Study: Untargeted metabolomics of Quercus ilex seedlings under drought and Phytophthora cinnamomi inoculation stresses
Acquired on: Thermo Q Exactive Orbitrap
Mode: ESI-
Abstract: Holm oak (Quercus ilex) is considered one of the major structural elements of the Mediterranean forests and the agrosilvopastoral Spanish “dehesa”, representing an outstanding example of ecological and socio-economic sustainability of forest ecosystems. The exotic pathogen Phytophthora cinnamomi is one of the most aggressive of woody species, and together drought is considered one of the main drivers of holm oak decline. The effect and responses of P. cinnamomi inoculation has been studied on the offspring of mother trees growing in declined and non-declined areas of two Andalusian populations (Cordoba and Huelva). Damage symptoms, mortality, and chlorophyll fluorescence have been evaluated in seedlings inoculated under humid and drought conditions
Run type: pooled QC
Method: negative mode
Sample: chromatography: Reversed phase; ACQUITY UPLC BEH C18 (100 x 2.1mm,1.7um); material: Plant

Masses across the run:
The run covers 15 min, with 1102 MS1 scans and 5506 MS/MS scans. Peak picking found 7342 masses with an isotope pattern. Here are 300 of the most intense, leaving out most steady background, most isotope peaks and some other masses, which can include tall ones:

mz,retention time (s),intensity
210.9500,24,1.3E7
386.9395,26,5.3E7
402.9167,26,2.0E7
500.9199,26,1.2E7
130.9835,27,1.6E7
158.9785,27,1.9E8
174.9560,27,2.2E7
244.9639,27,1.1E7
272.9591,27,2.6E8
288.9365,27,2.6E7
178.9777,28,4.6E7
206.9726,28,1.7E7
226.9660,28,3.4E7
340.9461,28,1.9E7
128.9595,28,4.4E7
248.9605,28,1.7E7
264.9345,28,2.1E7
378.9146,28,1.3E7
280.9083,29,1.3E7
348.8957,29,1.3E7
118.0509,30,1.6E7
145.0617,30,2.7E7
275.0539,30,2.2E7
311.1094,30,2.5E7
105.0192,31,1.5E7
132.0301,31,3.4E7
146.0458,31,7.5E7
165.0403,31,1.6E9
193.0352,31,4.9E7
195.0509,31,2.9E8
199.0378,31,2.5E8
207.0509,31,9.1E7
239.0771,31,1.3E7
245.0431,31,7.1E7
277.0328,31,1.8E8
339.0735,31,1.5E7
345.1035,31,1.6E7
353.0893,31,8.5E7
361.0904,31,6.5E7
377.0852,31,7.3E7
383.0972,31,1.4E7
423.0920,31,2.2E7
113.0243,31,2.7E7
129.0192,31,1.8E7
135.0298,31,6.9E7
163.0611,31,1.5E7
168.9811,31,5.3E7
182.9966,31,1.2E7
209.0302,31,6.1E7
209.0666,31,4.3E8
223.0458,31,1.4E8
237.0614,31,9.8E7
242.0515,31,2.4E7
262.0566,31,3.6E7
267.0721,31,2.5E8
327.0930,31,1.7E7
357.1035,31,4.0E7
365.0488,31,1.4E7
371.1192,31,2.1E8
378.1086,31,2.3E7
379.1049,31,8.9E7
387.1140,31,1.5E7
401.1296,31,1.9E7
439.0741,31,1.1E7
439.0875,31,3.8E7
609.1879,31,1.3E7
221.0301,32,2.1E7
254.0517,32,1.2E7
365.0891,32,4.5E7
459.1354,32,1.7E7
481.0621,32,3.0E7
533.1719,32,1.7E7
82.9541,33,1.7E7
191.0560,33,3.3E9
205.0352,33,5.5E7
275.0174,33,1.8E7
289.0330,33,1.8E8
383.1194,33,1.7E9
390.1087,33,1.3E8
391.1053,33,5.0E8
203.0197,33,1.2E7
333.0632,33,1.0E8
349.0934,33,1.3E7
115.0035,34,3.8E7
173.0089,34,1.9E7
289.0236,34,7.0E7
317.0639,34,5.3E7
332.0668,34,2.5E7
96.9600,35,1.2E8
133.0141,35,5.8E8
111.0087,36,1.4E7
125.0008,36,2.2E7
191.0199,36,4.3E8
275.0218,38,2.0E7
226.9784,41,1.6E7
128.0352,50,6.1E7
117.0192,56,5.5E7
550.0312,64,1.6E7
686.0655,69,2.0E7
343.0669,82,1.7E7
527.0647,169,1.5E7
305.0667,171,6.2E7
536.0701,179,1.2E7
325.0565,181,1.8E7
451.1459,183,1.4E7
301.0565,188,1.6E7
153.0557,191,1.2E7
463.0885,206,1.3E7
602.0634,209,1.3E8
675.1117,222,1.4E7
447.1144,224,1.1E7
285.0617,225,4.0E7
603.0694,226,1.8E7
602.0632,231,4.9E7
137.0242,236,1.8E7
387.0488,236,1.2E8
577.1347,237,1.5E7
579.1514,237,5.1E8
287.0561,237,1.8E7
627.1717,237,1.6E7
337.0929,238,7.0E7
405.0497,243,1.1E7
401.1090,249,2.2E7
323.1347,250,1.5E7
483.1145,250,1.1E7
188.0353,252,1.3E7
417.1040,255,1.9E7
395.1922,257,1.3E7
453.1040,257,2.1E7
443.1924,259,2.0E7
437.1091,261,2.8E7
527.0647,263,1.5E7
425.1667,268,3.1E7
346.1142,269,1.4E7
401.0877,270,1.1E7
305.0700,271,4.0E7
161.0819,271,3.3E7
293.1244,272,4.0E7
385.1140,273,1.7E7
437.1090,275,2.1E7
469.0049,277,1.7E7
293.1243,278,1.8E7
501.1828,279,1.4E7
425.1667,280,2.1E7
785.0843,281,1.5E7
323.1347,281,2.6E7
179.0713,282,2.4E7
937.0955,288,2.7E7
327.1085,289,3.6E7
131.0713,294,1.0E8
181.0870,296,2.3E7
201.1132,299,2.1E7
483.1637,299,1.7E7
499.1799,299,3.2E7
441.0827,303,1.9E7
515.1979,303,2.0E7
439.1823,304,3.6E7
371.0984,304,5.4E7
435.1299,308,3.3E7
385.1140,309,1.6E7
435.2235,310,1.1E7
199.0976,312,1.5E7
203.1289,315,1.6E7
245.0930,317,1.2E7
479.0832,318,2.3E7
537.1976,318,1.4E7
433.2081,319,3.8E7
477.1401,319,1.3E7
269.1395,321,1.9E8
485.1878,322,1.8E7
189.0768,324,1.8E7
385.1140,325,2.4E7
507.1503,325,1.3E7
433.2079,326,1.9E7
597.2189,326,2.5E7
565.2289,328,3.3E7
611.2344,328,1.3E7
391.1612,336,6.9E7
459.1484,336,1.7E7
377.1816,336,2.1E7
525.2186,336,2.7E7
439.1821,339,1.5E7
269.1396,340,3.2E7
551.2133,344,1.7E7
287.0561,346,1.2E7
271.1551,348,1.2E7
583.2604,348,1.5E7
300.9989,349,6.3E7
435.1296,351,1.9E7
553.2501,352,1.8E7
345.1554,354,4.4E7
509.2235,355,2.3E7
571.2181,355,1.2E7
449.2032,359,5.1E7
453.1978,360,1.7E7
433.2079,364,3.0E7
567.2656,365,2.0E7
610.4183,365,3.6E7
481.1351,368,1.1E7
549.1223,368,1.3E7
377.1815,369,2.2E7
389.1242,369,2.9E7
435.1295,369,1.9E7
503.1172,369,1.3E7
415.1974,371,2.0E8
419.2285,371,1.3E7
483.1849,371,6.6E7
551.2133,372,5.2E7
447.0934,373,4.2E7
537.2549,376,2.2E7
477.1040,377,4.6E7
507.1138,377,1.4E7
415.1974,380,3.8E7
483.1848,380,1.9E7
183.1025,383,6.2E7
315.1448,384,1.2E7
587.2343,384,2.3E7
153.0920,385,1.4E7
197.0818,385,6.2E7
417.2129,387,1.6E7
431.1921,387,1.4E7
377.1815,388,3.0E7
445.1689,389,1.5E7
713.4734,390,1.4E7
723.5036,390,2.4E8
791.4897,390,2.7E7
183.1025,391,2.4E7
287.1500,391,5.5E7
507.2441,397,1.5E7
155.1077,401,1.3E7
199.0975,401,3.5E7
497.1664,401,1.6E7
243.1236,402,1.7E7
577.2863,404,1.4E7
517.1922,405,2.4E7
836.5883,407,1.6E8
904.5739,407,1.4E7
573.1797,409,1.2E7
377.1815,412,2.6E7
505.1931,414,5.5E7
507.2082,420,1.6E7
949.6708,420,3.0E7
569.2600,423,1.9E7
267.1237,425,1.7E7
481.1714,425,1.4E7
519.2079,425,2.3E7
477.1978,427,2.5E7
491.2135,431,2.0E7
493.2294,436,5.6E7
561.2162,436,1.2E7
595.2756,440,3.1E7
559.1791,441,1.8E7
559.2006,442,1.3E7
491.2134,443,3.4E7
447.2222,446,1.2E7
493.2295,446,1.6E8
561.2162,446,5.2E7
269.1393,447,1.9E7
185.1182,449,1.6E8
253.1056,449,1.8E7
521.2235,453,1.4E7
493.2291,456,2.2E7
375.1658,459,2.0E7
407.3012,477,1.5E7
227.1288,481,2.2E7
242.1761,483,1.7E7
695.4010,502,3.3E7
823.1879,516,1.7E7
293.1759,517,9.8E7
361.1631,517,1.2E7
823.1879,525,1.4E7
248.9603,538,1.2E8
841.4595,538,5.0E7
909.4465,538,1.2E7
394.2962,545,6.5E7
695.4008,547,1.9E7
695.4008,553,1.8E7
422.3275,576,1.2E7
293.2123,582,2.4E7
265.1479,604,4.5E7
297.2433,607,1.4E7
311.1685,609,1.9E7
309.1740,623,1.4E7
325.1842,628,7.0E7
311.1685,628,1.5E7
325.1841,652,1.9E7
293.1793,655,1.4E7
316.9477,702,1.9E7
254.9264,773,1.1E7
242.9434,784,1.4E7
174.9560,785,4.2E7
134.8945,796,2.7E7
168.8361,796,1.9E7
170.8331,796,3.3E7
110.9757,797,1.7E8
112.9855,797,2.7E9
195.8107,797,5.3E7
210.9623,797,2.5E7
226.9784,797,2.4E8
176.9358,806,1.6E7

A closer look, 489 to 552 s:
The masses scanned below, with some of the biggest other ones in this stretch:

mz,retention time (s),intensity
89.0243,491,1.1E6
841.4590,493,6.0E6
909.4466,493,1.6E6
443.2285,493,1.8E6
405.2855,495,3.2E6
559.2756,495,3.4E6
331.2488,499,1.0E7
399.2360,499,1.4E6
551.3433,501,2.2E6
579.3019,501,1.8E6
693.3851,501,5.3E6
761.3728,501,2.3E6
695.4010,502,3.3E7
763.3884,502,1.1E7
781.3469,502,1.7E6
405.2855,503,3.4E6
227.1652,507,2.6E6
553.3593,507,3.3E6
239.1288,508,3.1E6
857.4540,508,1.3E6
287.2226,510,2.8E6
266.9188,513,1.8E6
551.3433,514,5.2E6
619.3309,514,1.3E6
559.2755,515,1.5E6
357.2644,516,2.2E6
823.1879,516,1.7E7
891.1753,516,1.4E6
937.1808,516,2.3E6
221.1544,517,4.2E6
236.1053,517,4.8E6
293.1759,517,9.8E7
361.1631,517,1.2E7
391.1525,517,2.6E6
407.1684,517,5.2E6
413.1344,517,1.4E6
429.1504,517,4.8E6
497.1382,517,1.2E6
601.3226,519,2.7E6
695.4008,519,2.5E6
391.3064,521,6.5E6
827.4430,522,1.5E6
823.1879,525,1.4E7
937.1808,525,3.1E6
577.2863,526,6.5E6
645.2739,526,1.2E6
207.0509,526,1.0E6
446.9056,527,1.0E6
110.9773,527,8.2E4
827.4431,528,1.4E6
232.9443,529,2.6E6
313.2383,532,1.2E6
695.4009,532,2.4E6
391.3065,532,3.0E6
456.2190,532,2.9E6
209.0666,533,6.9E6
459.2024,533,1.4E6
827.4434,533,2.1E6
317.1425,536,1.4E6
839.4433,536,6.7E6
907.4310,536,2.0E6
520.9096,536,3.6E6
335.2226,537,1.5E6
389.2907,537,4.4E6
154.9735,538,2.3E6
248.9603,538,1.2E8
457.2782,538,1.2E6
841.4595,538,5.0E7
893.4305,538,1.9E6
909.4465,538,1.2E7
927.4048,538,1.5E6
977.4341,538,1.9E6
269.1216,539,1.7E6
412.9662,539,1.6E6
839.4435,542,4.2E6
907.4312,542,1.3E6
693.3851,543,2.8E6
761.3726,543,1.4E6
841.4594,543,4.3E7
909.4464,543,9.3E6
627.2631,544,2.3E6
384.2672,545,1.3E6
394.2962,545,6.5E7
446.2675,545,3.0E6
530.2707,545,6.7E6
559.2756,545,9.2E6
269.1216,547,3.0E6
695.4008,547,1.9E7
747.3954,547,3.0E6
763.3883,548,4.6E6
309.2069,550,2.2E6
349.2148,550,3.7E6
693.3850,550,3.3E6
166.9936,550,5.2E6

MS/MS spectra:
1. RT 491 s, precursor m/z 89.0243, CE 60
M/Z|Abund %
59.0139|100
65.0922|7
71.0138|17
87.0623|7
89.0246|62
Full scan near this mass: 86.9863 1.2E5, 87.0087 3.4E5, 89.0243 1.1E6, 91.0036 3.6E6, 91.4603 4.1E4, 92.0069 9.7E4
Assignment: Likely formula C3H6O3 ([M-H]-, ion C3H5O3-). (p = 0.97).
Annotated peaks:
  89.0246 precursor
  71.0138 C3H3O2- (loss of H2O)
  59.0139 C2H3O2- (loss of CH2O)
Possible structures for C3H6O3 [M-H]- (probability):
  0.34 Dihydroxyacetone, O=C(CO)CO
  0.09 2-methyloxirane-2,3-diol, CC1(O)OC1O
  0.08 3-hydroxypropionic acid, O=C(O)CCO
  0.49 other

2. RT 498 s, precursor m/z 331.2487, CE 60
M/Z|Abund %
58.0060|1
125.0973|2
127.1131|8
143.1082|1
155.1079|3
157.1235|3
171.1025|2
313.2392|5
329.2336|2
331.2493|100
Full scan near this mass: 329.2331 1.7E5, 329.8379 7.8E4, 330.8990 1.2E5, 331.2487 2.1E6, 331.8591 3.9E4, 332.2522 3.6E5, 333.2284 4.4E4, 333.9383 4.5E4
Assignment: The ion is C18H35O5-. (p = 1.00).
Annotated peaks:
  331.2493 precursor
  313.2392 C18H33O4- (loss of H2O)
  171.1025 C9H15O3- (loss of C9H20O2)
  157.1235 C9H17O2- (loss of C9H18O3)
  155.1079 C9H15O2- (loss of C9H20O3)
  143.1082 C8H15O2- (loss of C10H20O3)
  127.1131 C8H15O-
  125.0973 C8H13O-

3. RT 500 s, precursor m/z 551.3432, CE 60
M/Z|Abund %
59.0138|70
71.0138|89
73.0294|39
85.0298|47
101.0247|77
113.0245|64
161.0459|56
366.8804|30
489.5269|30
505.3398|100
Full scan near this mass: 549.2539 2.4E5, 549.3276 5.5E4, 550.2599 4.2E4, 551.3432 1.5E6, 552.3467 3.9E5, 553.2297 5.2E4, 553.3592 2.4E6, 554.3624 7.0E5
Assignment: The ion is C27H51O11-. (p = 1.00).
Annotated peaks:
  505.3398 C26H49O9- (loss of CH2O2)
  161.0459 C6H9O5-
  113.0245 C5H5O3-
  101.0247 C4H5O3-
  85.0298 C4H5O2-
  73.0294 C3H5O2-
  71.0138 C3H3O2-
  59.0138 C2H3O2-

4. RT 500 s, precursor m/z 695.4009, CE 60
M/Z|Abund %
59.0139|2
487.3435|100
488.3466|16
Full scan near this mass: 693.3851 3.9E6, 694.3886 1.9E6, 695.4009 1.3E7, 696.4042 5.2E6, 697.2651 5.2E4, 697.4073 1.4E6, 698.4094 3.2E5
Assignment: Likely Arjunglucoside II, CC1(C)CCC2(C(=O)OC3OC(CO)C(O)C(O)C3O)CCC3(C)C(=CCC4C5(C)CC(O)C(O)C(C)(CO)C5CCC43C)C2C1 or a close isomer (C36H58O10, [M+HCOO]-). (p = 0.72).
Annotated peaks:
  487.3435 C30H47O5-

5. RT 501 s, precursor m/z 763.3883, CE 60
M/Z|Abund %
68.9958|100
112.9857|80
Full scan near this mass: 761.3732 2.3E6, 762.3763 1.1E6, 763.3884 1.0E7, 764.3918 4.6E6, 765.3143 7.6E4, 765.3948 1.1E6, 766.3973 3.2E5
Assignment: Elutes with scan 4, and the two masses fit one molecule, C36H58O10, as [M+HCOO]- there and [M+HCOO+HCOONa]- here. So this ion is probably C38H60NaO14-.
Annotated peaks:
  112.9857 C2H2NaO4-
  68.9958 CH2NaO2-

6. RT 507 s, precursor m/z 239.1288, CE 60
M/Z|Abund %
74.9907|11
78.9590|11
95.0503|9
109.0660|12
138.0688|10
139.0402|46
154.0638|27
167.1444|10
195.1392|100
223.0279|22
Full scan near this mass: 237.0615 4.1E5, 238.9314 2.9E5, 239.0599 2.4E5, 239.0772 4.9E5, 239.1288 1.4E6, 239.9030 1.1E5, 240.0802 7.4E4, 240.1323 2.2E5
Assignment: Likely formula C13H20O4 ([M-H]-, ion C13H19O4-). (p = 0.99).
Annotated peaks:
  195.1392 C12H19O2- (loss of CO2)
  167.1444 C11H19O- (loss of C2O3)
  154.0638 C8H10O3-•
  139.0402 C7H7O3- (loss of C6H12O)
  138.0688 C8H10O2-•
  109.0660 C7H9O- (loss of C6H10O3)
  95.0503 C6H7O- (loss of C7H12O3)

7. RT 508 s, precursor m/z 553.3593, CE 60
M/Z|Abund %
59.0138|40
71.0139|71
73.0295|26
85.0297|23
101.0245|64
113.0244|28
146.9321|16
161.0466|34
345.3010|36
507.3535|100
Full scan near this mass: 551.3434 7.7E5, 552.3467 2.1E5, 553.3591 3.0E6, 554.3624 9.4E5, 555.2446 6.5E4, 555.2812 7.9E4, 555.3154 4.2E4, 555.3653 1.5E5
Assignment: The ion is C27H53O11-. (p = 1.00).
Annotated peaks:
  507.3535 C26H51O9- (loss of CH2O2)
  345.3010 C20H41O4-
  161.0466 C6H9O5-
  113.0244 C5H5O3-
  101.0245 C4H5O3-
  85.0297 C4H5O2-
  73.0295 C3H5O2-
  71.0139 C3H3O2-
  59.0138 C2H3O2-

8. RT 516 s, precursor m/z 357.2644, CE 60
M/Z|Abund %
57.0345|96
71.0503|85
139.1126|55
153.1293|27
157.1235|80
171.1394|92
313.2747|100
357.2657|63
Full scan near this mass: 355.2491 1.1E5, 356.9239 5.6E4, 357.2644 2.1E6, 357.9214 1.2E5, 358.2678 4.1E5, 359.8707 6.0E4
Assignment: Likely formula C20H38O5 ([M-H]-, ion C20H37O5-). (p = 0.96).
Annotated peaks:
  357.2657 precursor
  313.2747 C19H37O3- (loss of CO2)
  171.1394 C10H19O2- (loss of C10H18O3)
  157.1235 C9H17O2-
  153.1293 C10H17O-
  139.1126 C9H15O-
  71.0503 C4H7O-
  57.0345 C3H5O-

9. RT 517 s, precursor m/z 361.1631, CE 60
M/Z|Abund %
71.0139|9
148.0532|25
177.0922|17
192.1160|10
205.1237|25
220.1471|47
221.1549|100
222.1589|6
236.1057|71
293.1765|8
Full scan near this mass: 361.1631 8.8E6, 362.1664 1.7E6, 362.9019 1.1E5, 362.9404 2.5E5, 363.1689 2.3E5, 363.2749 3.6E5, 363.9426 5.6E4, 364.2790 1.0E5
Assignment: [M-H+HCOONa]- of C17H26O4; best candidate, uncertain: CC(C)(C)C1=CC(O)(CCC(=O)O)C=C(C(C)(C)C)C1=O. This ion alone may not settle the call. (p = 0.64).
Annotated peaks:
  293.1765 C17H25O4- (loss of CHNaO2)
  236.1057 C13H16O4-•
  221.1549 C14H21O2- (loss of C4H5NaO4)
  220.1471 C14H20O2-•
  205.1237 C13H17O2- (loss of C5H9NaO4)
  192.1160 C12H16O2-•
  177.0922 C11H13O2- (loss of C7H13NaO4)
  148.0532 C9H8O2-•
  71.0139 C3H3O2-

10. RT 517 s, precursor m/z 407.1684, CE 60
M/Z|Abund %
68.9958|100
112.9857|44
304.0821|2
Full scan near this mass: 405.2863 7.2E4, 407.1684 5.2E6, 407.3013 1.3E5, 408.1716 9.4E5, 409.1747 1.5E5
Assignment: Appears at about the same time as scan 9, and the two masses fit one molecule, C17H26O4, as [M-H+HCOONa]- there and [M+CF3COO]- here. The ion is then C19H26F3O6-.
Annotated peaks:
  112.9857 C2F3O2-
  68.9958 CF3-

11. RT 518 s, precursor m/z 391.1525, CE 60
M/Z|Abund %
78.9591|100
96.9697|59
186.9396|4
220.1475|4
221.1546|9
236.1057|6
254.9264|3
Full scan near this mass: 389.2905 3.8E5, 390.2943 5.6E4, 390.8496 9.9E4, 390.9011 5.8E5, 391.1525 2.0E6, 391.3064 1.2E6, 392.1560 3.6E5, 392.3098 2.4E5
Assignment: Ion C17H28O8P-; neutral C17H29O8P, RDBE 4; structure open.
Annotated peaks:
  221.1546 C14H21O2- (loss of C3H7O6P)
  96.9697 H2O4P-
  78.9591 O3P-

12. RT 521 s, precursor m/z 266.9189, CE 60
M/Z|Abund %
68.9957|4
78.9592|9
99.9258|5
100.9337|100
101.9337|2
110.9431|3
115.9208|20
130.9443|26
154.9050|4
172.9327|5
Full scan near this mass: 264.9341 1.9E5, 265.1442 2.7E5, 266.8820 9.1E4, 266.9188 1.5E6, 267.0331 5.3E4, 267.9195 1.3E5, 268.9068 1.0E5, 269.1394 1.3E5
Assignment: Reads as inorganic or metal-containing ion. (p = 0.80)

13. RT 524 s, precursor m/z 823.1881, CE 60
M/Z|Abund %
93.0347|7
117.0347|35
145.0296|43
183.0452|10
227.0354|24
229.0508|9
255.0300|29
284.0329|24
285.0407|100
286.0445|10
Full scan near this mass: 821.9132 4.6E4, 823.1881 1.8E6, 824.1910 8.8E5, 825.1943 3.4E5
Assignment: [M-H]- of C43H36O17; a weak lead is CC(=O)OC1C(COC(=O)C=Cc2ccc(O)cc2)OC(Oc2c(-c3ccc(O)cc3)oc3cc(O)cc(O)c3c2=O)C(OC(=O)C=Cc2ccc(O)cc2)C1OC(C)=O or something close to it. (p = 0.52).
Annotated peaks:
  285.0407 C15H9O6-
  284.0329 C15H8O6-•
  229.0508 C13H9O4-
  227.0354 C13H7O4-
  183.0452 C12H7O2-
  145.0296 C9H5O2-
  117.0347 C8H5O-
  93.0347 C6H5O-
Possible structures for C43H36O17 [M-H]- (probability):
  0.22 CC(=O)OC1C(COC(=O)C=Cc2ccc(O)cc2)OC(Oc2c(-c3ccc(O)cc3)oc3cc(O)cc(O)c3c2=O)C(OC(=O)C=Cc2ccc(O)cc2)C1OC(C)=O
  0.11 CC(=O)OCC1OC(Oc2c(-c3ccc(O)cc3)oc3cc(O)cc(O)c3c2=O)C(OC(=O)C=Cc2ccc(O)cc2)C(OC(C)=O)C1OC(=O)C=Cc1ccc(O)cc1
  0.09 CC(=O)OC1C(Oc2c(-c3ccc(O)cc3)oc3cc(O)cc(O)c3c2=O)OC(COC(=O)C=Cc2ccc(O)cc2)C(OC(=O)C=Cc2ccc(O)cc2)C1OC(C)=O
  0.58 other

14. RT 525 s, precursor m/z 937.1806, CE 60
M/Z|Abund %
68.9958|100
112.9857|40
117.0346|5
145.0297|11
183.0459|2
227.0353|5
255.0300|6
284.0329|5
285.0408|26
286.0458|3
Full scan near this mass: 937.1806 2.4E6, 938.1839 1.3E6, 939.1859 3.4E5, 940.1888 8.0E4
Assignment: Appears at about the same time as scan 13, and the two masses fit one molecule, C43H36O17, as [M-H]- there and [M+CF3COO]- here. So this ion is probably C45H36F3O19-.
Annotated peaks:
  285.0408 C15H9O6-
  227.0353 C13H7O4-
  145.0297 C9H5O2-
  117.0346 C8H5O-
  112.9857 C2F3O2-
  68.9958 CF3-

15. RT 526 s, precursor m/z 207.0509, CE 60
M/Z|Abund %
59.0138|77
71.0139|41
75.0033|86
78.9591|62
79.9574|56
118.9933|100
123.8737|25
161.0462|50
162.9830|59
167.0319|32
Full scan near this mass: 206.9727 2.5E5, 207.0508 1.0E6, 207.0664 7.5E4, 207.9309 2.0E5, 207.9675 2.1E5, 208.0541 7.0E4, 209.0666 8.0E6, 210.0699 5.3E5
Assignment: The ion is C7H11O7-. Much of the strong signal is not assigned to this ion.

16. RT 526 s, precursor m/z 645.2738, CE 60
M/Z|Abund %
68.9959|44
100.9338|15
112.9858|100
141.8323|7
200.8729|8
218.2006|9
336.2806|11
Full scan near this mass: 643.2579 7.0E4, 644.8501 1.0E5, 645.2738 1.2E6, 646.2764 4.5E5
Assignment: Ion formula probably C28H46NaO15-. This ion alone may not settle the call. (p = 0.74).
Annotated peaks:
  112.9858 C2H2NaO4-
  68.9959 CH2NaO2-

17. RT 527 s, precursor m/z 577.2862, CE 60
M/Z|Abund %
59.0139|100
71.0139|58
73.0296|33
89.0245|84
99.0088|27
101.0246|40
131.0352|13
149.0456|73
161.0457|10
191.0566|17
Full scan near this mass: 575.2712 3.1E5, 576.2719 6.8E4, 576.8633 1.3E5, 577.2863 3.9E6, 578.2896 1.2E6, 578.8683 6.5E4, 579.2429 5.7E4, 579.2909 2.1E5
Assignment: The ion is C27H45O13-. (p = 1.00).
Annotated peaks:
  191.0566 C7H11O6-
  161.0457 C6H9O5-
  149.0456 C5H9O5-
  131.0352 C5H7O4-
  101.0246 C4H5O3-
  99.0088 C4H3O3-
  89.0245 C3H5O3-
  73.0296 C3H5O2-
  71.0139 C3H3O2-
  59.0139 C2H3O2-

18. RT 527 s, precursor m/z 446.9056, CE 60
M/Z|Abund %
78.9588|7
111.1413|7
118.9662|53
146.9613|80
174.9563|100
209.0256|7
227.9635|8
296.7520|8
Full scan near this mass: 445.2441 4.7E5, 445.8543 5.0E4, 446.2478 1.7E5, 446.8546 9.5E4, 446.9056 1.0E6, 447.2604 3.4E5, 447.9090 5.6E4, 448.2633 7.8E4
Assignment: Reads as inorganic or metal-containing ion. (p = 0.80)

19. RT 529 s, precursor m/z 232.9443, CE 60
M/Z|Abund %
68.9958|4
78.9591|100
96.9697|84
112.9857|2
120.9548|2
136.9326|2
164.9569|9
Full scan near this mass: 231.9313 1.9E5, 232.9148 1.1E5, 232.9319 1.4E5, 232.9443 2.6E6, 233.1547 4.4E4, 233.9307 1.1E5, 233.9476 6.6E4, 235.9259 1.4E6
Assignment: Reads as inorganic or metal-containing ion. (p = 0.80)

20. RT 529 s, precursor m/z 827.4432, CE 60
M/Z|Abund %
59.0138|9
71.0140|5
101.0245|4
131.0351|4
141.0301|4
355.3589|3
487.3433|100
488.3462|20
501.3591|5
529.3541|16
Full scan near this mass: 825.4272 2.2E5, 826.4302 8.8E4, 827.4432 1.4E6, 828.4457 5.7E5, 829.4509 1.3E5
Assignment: Likely formula C41H66O14 ([M+HCOO]-, ion C42H67O16-). (p = 0.96).
Annotated peaks:
  529.3541 C32H49O6-
  501.3591 C31H49O5-
  487.3433 C30H47O5-
  71.0140 C3H3O2-
  59.0138 C2H3O2-
Possible structures for C41H66O14 [M+HCOO]- (probability):
  0.06 CC1(C)CCC2(C(=O)OC3OC(CO)C(O)C(O)C3OC3OCC(O)C(O)C3O)CCC3(C)C(=CCC4C5(C)CC(O)C(O)C(C)(CO)C5CCC43C)C2C1
  0.04 CC1CCC2(C(=O)OC3OC(CO)C(O)C(O)C3OC3OCC(O)C(O)C3O)CCC3(C)C(=CCC4C5(C)CC(O)C(O)C(C)(CO)C5CCC43C)C2C1C
  0.90 other

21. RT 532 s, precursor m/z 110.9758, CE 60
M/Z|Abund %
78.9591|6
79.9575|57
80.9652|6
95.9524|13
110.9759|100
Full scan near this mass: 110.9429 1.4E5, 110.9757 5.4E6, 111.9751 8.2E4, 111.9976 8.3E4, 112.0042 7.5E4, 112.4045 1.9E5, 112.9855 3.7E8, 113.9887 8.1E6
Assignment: Likely Methyl bisulfate, COS(=O)(=O)O (CH4O4S, [M-H]-). (p = 0.81).
Annotated peaks:
  110.9759 precursor
  80.9652 HO3S- (loss of CH2O)
Possible structures for CH4O4S [M-H]- (probability):
  0.81 Methyl bisulfate, COS(=O)(=O)O
  0.19 other

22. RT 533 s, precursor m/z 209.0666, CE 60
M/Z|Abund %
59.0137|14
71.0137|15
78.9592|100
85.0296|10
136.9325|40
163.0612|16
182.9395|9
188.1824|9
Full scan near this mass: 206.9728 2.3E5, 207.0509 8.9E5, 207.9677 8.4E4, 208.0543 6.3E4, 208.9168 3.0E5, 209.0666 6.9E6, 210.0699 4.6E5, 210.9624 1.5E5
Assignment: The ion is C7H13O7-. Much of the strong signal is not assigned to this ion.

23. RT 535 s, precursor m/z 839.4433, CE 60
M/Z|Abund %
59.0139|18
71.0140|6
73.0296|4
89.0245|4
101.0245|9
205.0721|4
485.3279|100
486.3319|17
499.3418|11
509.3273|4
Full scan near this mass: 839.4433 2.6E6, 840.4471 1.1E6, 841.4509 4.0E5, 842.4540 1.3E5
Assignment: Likely formula C42H66O14 ([M+HCOO]-, ion C43H67O16-). (p = 0.94).
Annotated peaks:
  485.3279 C30H45O5-
  205.0721 C8H13O6-
  101.0245 C4H5O3-
  73.0296 C3H5O2-
  71.0140 C3H3O2-
  59.0139 C2H3O2-
Possible structures for C42H66O14 [M+HCOO]- (probability):
  0.13 CC1OC(OC2C(OC(=O)C34CCC(C)(C)C(O)C3C3=CCC5C6(C)CC(O)C(=O)C(C)(C)C6CCC5(C)C3(C)CC4)OC(CO)C(O)C2O)C(O)C(O)C1O (in silico)
  0.12 CC1OC(OC2C(CO)OC(OC(=O)C34CCC(C)(C)C(O)C3C3=CCC5C6(C)CC(O)C(=O)C(C)(C)C6CCC5(C)C3(C)CC4)C(O)C2O)C(O)C(O)C1O
  0.75 other

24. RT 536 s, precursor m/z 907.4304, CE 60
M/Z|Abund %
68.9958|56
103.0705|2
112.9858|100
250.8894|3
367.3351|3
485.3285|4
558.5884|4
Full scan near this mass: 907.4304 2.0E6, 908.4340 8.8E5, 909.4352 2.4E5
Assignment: Appears at about the same time as scan 23, and the two masses fit one molecule, C42H66O14, as [M+HCOO]- there and [M+HCOO+HCOONa]- here. The ion is then C44H68NaO18-.
Annotated peaks:
  485.3285 C30H45O5-
  112.9858 C2H2NaO4-
  68.9958 CH2NaO2-

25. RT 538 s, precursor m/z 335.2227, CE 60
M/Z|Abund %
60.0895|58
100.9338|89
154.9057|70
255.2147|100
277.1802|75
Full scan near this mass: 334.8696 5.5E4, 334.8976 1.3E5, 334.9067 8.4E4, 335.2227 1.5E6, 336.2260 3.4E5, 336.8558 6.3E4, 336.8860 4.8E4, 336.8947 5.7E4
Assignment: The ion is C20H31O4-. Much of the strong signal is not assigned to this ion.

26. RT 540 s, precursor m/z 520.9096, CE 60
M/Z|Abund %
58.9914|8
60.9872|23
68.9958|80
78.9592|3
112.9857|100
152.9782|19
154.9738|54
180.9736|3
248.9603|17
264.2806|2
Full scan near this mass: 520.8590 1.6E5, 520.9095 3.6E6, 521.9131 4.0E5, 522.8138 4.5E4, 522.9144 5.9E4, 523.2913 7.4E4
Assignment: Reads as inorganic or metal-containing ion. (p = 0.80)

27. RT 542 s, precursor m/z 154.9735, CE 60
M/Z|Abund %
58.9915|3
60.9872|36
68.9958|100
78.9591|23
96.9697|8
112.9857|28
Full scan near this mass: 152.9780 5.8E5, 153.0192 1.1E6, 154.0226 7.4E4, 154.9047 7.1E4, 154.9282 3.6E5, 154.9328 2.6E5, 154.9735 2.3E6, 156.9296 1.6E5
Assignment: Reads as inorganic or metal-containing ion. (p = 0.80)

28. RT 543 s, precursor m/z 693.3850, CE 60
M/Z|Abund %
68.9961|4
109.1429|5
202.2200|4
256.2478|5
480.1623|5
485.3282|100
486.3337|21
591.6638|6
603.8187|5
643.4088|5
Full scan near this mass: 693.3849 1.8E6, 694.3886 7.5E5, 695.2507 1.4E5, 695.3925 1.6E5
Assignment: Likely formula C36H56O10 ([M+HCOO]-, ion C37H57O12-). This scan alone may not settle the call. (p = 0.91).
Annotated peaks:
  485.3282 C30H45O5-
Possible structures for C36H56O10 [M+HCOO]- (probability):
  0.07 CC1=C2C3=CCC4C5(C)CC(O)C(O)C(C)(CO)C5CCC4(C)C3(C)CCC2(C(=O)OC2OC(CO)C(O)C(O)C2O)CCC1C
  0.05 CC1(C)CCC2(C(=O)OC3OC(CO)C(O)C(O)C3O)CCC3(C)C(=CCC4C5(C)C(=O)CC(O)C(C)(CO)C5CCC43C)C2C1
  0.05 CC1CCC2(C(=O)OC3OC(CO)C(O)C(O)C3O)CCC3(C)C(=CCC4C5(C)CC(O)C(=O)C(C)(C)C5CCC43C)C2C1(C)O
  0.83 other

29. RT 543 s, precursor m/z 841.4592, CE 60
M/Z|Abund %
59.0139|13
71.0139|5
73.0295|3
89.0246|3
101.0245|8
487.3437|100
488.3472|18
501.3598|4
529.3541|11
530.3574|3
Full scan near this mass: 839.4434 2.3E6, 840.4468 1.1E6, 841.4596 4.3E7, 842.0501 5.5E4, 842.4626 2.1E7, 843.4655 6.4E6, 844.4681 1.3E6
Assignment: [M+HCOO]- of C42H68O14; a weak lead is CC1OC(OC2C(OC(=O)C34CCC(C)(C)CC3C3=CCC5C6(C)CC(O)C(O)C(C)(CO)C6CCC5(C)C3(C)CC4)OC(CO)C(O)C2O)C(O)C(O)C1O or something close to it. (p = 0.52).
Annotated peaks:
  529.3541 C32H49O6-
  487.3437 C30H47O5-
  101.0245 C4H5O3-
  71.0139 C3H3O2-
  59.0139 C2H3O2-

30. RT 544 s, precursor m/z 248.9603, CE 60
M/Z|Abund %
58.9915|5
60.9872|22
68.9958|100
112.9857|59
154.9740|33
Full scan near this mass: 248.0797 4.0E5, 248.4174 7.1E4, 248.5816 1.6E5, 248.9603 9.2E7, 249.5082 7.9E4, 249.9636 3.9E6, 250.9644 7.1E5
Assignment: Reads as inorganic or metal-containing ion. (p = 0.80)

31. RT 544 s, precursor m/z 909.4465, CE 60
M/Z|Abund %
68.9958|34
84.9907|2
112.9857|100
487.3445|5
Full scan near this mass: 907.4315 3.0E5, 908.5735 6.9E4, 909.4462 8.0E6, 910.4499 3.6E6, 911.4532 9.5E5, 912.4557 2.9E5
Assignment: Elutes with scan 29, and the two masses fit one molecule, C42H68O14, as [M+HCOO]- there and [M+HCOO+HCOONa]- here. That would make the ion C44H70NaO18-.
Annotated peaks:
  487.3445 C30H47O5-
  112.9857 C2H2NaO4-
  68.9958 CH2NaO2-

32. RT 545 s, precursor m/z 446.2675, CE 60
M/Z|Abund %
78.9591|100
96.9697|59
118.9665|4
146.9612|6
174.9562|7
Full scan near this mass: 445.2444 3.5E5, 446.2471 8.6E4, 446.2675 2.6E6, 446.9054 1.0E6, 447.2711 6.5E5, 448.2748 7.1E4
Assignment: Candidate ion formulas, none certain: C22H41NO6P-, score 0.89. Top candidate: [M-H]- of C22H42NO6P. Under C22H41NO6P-: fragments: 96.9697 H2O4P-, 78.9591 O3P-.

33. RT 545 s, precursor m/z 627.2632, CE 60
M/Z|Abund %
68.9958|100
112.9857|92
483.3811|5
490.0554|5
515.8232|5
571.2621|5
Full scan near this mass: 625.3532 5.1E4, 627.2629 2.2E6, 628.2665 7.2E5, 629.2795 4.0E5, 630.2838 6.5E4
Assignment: Ion formula probably C28H44NaO14-. This ion alone may not settle the call. (p = 0.89).
Annotated peaks:
  112.9857 C2H2NaO4-
  68.9958 CH2NaO2-

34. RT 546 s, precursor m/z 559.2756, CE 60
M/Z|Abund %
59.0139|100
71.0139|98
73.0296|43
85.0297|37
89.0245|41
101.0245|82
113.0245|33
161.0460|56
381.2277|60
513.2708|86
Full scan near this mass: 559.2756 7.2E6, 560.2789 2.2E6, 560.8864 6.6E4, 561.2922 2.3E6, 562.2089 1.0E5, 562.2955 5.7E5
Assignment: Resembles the [M+HCOO]- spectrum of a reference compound (CC1(C)C2CC=C(COC3OC(COC4OCC(O)(CO)C4O)C(O)C(O)C3O)C1C2, m/z 491.2134); the precursor differs by +C5H8. Ion C27H43O12-, neutral C26H42O10.
Annotated peaks:
  513.2708 C26H41O10- (loss of CH2O2)
  381.2277 C21H33O6- (loss of C6H10O6)
  161.0460 C6H9O5-
  113.0245 C5H5O3-
  101.0245 C4H5O3-
  89.0245 C3H5O3-
  85.0297 C4H5O2-
  73.0296 C3H5O2-
  71.0139 C3H3O2-
  59.0139 C2H3O2-

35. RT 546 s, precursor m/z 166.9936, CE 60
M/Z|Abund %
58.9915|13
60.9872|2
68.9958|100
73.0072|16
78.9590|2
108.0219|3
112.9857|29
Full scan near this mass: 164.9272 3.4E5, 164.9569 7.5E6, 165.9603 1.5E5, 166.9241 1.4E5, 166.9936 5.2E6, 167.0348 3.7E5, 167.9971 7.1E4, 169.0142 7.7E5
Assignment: Likely Hexafluoro-2-propanol, OC(C(F)(F)F)C(F)(F)F (C3H2F6O, [M-H]-). (p = 0.72).
Annotated peaks:
  68.9958 CF3- (loss of C2HF3O)
Possible structures for C3H2F6O [M-H]- (probability):
  0.72 Hexafluoro-2-propanol, OC(C(F)(F)F)C(F)(F)F
  0.28 other

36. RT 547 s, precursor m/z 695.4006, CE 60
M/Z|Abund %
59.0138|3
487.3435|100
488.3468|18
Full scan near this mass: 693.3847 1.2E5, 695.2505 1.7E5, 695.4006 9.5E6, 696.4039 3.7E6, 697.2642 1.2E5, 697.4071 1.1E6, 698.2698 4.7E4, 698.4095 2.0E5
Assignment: Likely formula C36H58O10 ([M+HCOO]-, ion C37H59O12-). (p = 0.96).
Annotated peaks:
  487.3435 C30H47O5-
Possible structures for C36H58O10 [M+HCOO]- (probability):
  0.19 Pedunculoside, CC1CCC2(C(=O)OC3OC(CO)C(O)C(O)C3O)CCC3(C)C(=CCC4C5(C)CCC(O)C(C)(CO)C5CCC43C)C2C1(C)O
  0.09 Rosamultin, CC1CCC2(C(=O)OC3OC(CO)C(O)C(O)C3O)CCC3(C)C(=CCC4C5(C)CC(O)C(O)C(C)(C)C5CCC43C)C2C1(C)O
  0.72 other

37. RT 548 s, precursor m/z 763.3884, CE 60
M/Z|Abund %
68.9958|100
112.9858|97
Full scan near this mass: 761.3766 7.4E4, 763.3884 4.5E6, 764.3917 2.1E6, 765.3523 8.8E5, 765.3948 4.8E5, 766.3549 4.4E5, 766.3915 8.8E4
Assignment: Comes out with scan 36, and together they fit one molecule, C36H58O10, as [M+HCOO]- there and [M+HCOO+HCOONa]- here. That would make the ion C38H60NaO14-.
Annotated peaks:
  112.9858 C2H2NaO4-
  68.9958 CH2NaO2-

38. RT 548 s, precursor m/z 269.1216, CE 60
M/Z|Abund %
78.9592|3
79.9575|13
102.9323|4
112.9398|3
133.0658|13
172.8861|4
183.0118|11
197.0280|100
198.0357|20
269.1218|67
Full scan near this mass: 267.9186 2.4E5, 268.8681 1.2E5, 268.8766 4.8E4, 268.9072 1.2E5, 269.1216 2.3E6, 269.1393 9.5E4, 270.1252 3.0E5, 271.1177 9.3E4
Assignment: Likely formula C14H22O3S ([M-H]-, ion C14H21O3S-). (p = 1.00).
Annotated peaks:
  269.1218 precursor
  198.0357 C9H10O3S-•
  197.0280 C9H9O3S- (loss of C5H12)
  183.0118 C8H7O3S- (loss of C6H14)
  133.0658 C9H9O- (loss of C5H12O2S)
Possible structures for C14H22O3S [M-H]- (probability):
  0.19 4-(2,4,4-trimethylpentan-2-yl)benzenesulfonic acid, CC(C)(C)CC(C)(C)c1ccc(S(=O)(=O)O)cc1
  0.13 4-(2-methylheptan-2-yl)benzenesulfonic acid, CCCCCC(C)(C)c1ccc(S(=O)(=O)O)cc1
  0.68 other

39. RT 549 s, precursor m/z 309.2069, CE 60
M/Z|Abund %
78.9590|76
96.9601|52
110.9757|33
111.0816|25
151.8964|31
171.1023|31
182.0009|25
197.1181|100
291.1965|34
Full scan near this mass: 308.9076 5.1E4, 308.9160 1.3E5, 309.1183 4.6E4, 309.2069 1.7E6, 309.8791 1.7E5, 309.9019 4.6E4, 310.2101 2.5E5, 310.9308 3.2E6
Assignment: Likely formula C18H30O4 ([M-H]-, ion C18H29O4-). Much of the strong signal is not assigned to this ion.

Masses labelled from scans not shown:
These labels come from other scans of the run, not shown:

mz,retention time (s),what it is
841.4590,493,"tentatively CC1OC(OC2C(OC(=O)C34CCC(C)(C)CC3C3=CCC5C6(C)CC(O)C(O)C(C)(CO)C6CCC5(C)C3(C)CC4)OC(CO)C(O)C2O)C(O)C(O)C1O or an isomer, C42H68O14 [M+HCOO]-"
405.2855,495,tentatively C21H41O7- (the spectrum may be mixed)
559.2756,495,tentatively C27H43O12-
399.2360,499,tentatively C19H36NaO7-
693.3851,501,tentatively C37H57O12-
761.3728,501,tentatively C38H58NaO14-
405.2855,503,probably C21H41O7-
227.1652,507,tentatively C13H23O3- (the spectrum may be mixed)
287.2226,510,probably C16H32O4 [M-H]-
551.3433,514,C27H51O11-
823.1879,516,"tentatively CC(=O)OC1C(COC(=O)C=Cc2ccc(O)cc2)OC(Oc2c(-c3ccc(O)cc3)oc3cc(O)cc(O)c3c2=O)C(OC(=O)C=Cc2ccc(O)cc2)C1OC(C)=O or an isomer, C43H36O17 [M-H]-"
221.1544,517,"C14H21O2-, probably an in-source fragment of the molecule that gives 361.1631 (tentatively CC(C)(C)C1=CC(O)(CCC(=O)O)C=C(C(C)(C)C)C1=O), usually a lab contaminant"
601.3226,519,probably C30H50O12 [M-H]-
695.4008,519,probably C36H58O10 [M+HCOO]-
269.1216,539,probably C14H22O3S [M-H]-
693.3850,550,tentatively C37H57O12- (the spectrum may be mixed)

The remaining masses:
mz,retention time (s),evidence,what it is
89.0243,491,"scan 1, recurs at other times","probably C3H6O3 [M-H]- (perhaps background, or a peak's tail)"
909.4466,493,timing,probably [M+HCOO+HCOONa]- of the molecule that gives 841.4590 (C42H68O14)
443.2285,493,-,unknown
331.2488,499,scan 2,C18H35O5-
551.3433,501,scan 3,C27H51O11-
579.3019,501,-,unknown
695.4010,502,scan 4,"likely Arjunglucoside II or an isomer, C36H58O10 [M+HCOO]-"
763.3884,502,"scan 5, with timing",probably [M+HCOO+HCOONa]- of the molecule that gives 695.4010 (likely Arjunglucoside II or an isomer)
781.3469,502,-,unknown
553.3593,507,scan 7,C27H53O11-
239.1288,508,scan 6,probably C13H20O4 [M-H]-
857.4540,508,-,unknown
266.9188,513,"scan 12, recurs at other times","probably an inorganic or metal-containing ion (perhaps background, or a peak's tail)"
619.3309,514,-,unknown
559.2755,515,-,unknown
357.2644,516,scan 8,probably C20H38O5 [M-H]-
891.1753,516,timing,probably [M-H+HCOONa]- of the molecule that gives 823.1879 (C43H36O17)
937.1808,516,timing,probably [M+CF3COO]- of the molecule that gives 823.1879 (C43H36O17)
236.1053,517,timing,"probably an in-source fragment of the molecule that gives 361.1631 (tentatively CC(C)(C)C1=CC(O)(CCC(=O)O)C=C(C(C)(C)C)C1=O), usually a lab contaminant"
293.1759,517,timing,"probably [M-H]- of the molecule that gives 361.1631 (tentatively CC(C)(C)C1=CC(O)(CCC(=O)O)C=C(C(C)(C)C)C1=O), usually a lab contaminant"
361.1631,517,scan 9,"tentatively CC(C)(C)C1=CC(O)(CCC(=O)O)C=C(C(C)(C)C)C1=O, C17H26O4 [M-H+HCOONa]-, usually a lab contaminant"
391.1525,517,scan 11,C17H28O8P-
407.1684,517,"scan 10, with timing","probably [M+CF3COO]- of the molecule that gives 361.1631 (tentatively CC(C)(C)C1=CC(O)(CCC(=O)O)C=C(C(C)(C)C)C1=O), usually a lab contaminant"
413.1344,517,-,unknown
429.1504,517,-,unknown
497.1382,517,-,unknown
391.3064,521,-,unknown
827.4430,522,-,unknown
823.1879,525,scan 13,"tentatively CC(=O)OC1C(COC(=O)C=Cc2ccc(O)cc2)OC(Oc2c(-c3ccc(O)cc3)oc3cc(O)cc(O)c3c2=O)C(OC(=O)C=Cc2ccc(O)cc2)C1OC(C)=O or an isomer, C43H36O17 [M-H]-"
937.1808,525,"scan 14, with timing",probably [M+CF3COO]- of the molecule that gives 823.1879 (C43H36O17)
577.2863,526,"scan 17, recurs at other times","C27H45O13- (perhaps background, or a peak's tail)"
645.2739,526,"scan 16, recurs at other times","tentatively C28H46NaO15- (perhaps background, or a peak's tail)"
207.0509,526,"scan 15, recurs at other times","probably C7H11O7- (the spectrum may be mixed) (perhaps background, or a peak's tail)"
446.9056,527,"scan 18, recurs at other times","probably an inorganic or metal-containing ion (perhaps background, or a peak's tail)"
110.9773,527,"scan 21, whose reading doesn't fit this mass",unknown
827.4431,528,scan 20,probably C41H66O14 [M+HCOO]-
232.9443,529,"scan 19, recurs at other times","probably an inorganic or metal-containing ion (perhaps background, or a peak's tail)"
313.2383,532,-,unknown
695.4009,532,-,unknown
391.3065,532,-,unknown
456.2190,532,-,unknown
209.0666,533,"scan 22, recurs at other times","probably C7H13O7- (the spectrum may be mixed) (perhaps background, or a peak's tail)"
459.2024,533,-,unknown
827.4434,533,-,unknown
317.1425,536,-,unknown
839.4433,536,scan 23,probably C42H66O14 [M+HCOO]-
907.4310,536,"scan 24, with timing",probably [M+HCOO+HCOONa]- of the molecule that gives 839.4433 (C42H66O14)
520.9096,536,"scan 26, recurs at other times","probably an inorganic or metal-containing ion (perhaps background, or a peak's tail)"
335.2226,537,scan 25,probably C20H31O4- (the spectrum may be mixed)
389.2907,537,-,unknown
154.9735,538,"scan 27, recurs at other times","probably an inorganic or metal-containing ion (perhaps background, or a peak's tail)"
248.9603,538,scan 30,probably an inorganic or metal-containing ion
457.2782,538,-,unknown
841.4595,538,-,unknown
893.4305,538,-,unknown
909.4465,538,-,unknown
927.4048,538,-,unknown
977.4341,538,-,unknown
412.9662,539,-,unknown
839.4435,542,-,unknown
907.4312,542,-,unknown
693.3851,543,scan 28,probably C36H56O10 [M+HCOO]-
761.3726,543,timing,probably [M+HCOO+HCOONa]- of the molecule that gives 693.3851 (C36H56O10)
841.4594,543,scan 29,"tentatively CC1OC(OC2C(OC(=O)C34CCC(C)(C)CC3C3=CCC5C6(C)CC(O)C(O)C(C)(CO)C6CCC5(C)C3(C)CC4)OC(CO)C(O)C2O)C(O)C(O)C1O or an isomer, C42H68O14 [M+HCOO]-"
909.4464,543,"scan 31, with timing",probably [M+HCOO+HCOONa]- of the molecule that gives 841.4594 (C42H68O14)
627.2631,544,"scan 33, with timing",probably [M+HCOO+HCOONa]- of the molecule that gives 559.2756 (C26H42O10)
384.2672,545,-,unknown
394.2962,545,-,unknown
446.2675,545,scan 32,unknown
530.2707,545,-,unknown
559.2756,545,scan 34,probably C26H42O10 [M+HCOO]-
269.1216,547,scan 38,probably C14H22O3S [M-H]-
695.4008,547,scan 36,probably C36H58O10 [M+HCOO]-
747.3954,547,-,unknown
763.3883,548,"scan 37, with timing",probably [M+HCOO+HCOONa]- of the molecule that gives 695.4008 (C36H58O10)
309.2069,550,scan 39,probably C18H30O4 [M-H]- (the spectrum may be mixed)
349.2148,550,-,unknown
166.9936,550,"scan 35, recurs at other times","likely Hexafluoro-2-propanol, C3H2F6O [M-H]- (perhaps background, or a peak's tail)"

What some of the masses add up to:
- At 493 s, 2 masses probably come from one molecule, tentatively CC1OC(OC2C(OC(=O)C34CCC(C)(C)CC3C3=CCC5C6(C)CC(O)C(O)C(C)(CO)C6CCC5(C)C3(C)CC4)OC(CO)C(O)C2O)C(O)C(O)C1O or an isomer (C42H68O14): 841.4590 [M+HCOO]- and 909.4466 [M+HCOO+HCOONa]-.
- At 502 s, 2 masses probably come from one molecule, likely Arjunglucoside II or an isomer (C36H58O10): 695.4010 [M+HCOO]- and 763.3884 [M+HCOO+HCOONa]-.
- At 516 s, 3 masses probably come from one molecule, tentatively CC(=O)OC1C(COC(=O)C=Cc2ccc(O)cc2)OC(Oc2c(-c3ccc(O)cc3)oc3cc(O)cc(O)c3c2=O)C(OC(=O)C=Cc2ccc(O)cc2)C1OC(C)=O or an isomer (C43H36O17): 823.1879 [M-H]-, 891.1753 [M-H+HCOONa]- and 937.1808 [M+CF3COO]-.
- At 517 s, 5 masses probably come from one molecule, tentatively CC(C)(C)C1=CC(O)(CCC(=O)O)C=C(C(C)(C)C)C1=O (C17H26O4), usually a lab contaminant: 361.1631 [M-H+HCOONa]-, 293.1759 [M-H]-, 407.1684 [M+CF3COO]-, 221.1544 fragment and 236.1053 fragment.
- At 525 s, 2 masses probably come from one molecule, tentatively CC(=O)OC1C(COC(=O)C=Cc2ccc(O)cc2)OC(Oc2c(-c3ccc(O)cc3)oc3cc(O)cc(O)c3c2=O)C(OC(=O)C=Cc2ccc(O)cc2)C1OC(C)=O or an isomer (C43H36O17): 823.1879 [M-H]- and 937.1808 [M+CF3COO]-.
- At 536 s, 2 masses probably come from one molecule, C42H66O14: 839.4433 [M+HCOO]- and 907.4310 [M+HCOO+HCOONa]-.
- At 543 s, 2 masses probably come from one molecule, tentatively CC1OC(OC2C(OC(=O)C34CCC(C)(C)CC3C3=CCC5C6(C)CC(O)C(O)C(C)(CO)C6CCC5(C)C3(C)CC4)OC(CO)C(O)C2O)C(O)C(O)C1O or an isomer (C42H68O14): 841.4594 [M+HCOO]- and 909.4464 [M+HCOO+HCOONa]-.
- At 543 s, 2 masses probably come from one molecule, C36H56O10: 693.3851 [M+HCOO]- and 761.3726 [M+HCOO+HCOONa]-.
- At 545 s, 2 masses probably come from one molecule, C26H42O10: 559.2756 [M+HCOO]- and 627.2631 [M+HCOO+HCOONa]-.
- At 547 s, 2 masses probably come from one molecule, C36H58O10: 695.4008 [M+HCOO]- and 763.3883 [M+HCOO+HCOONa]-.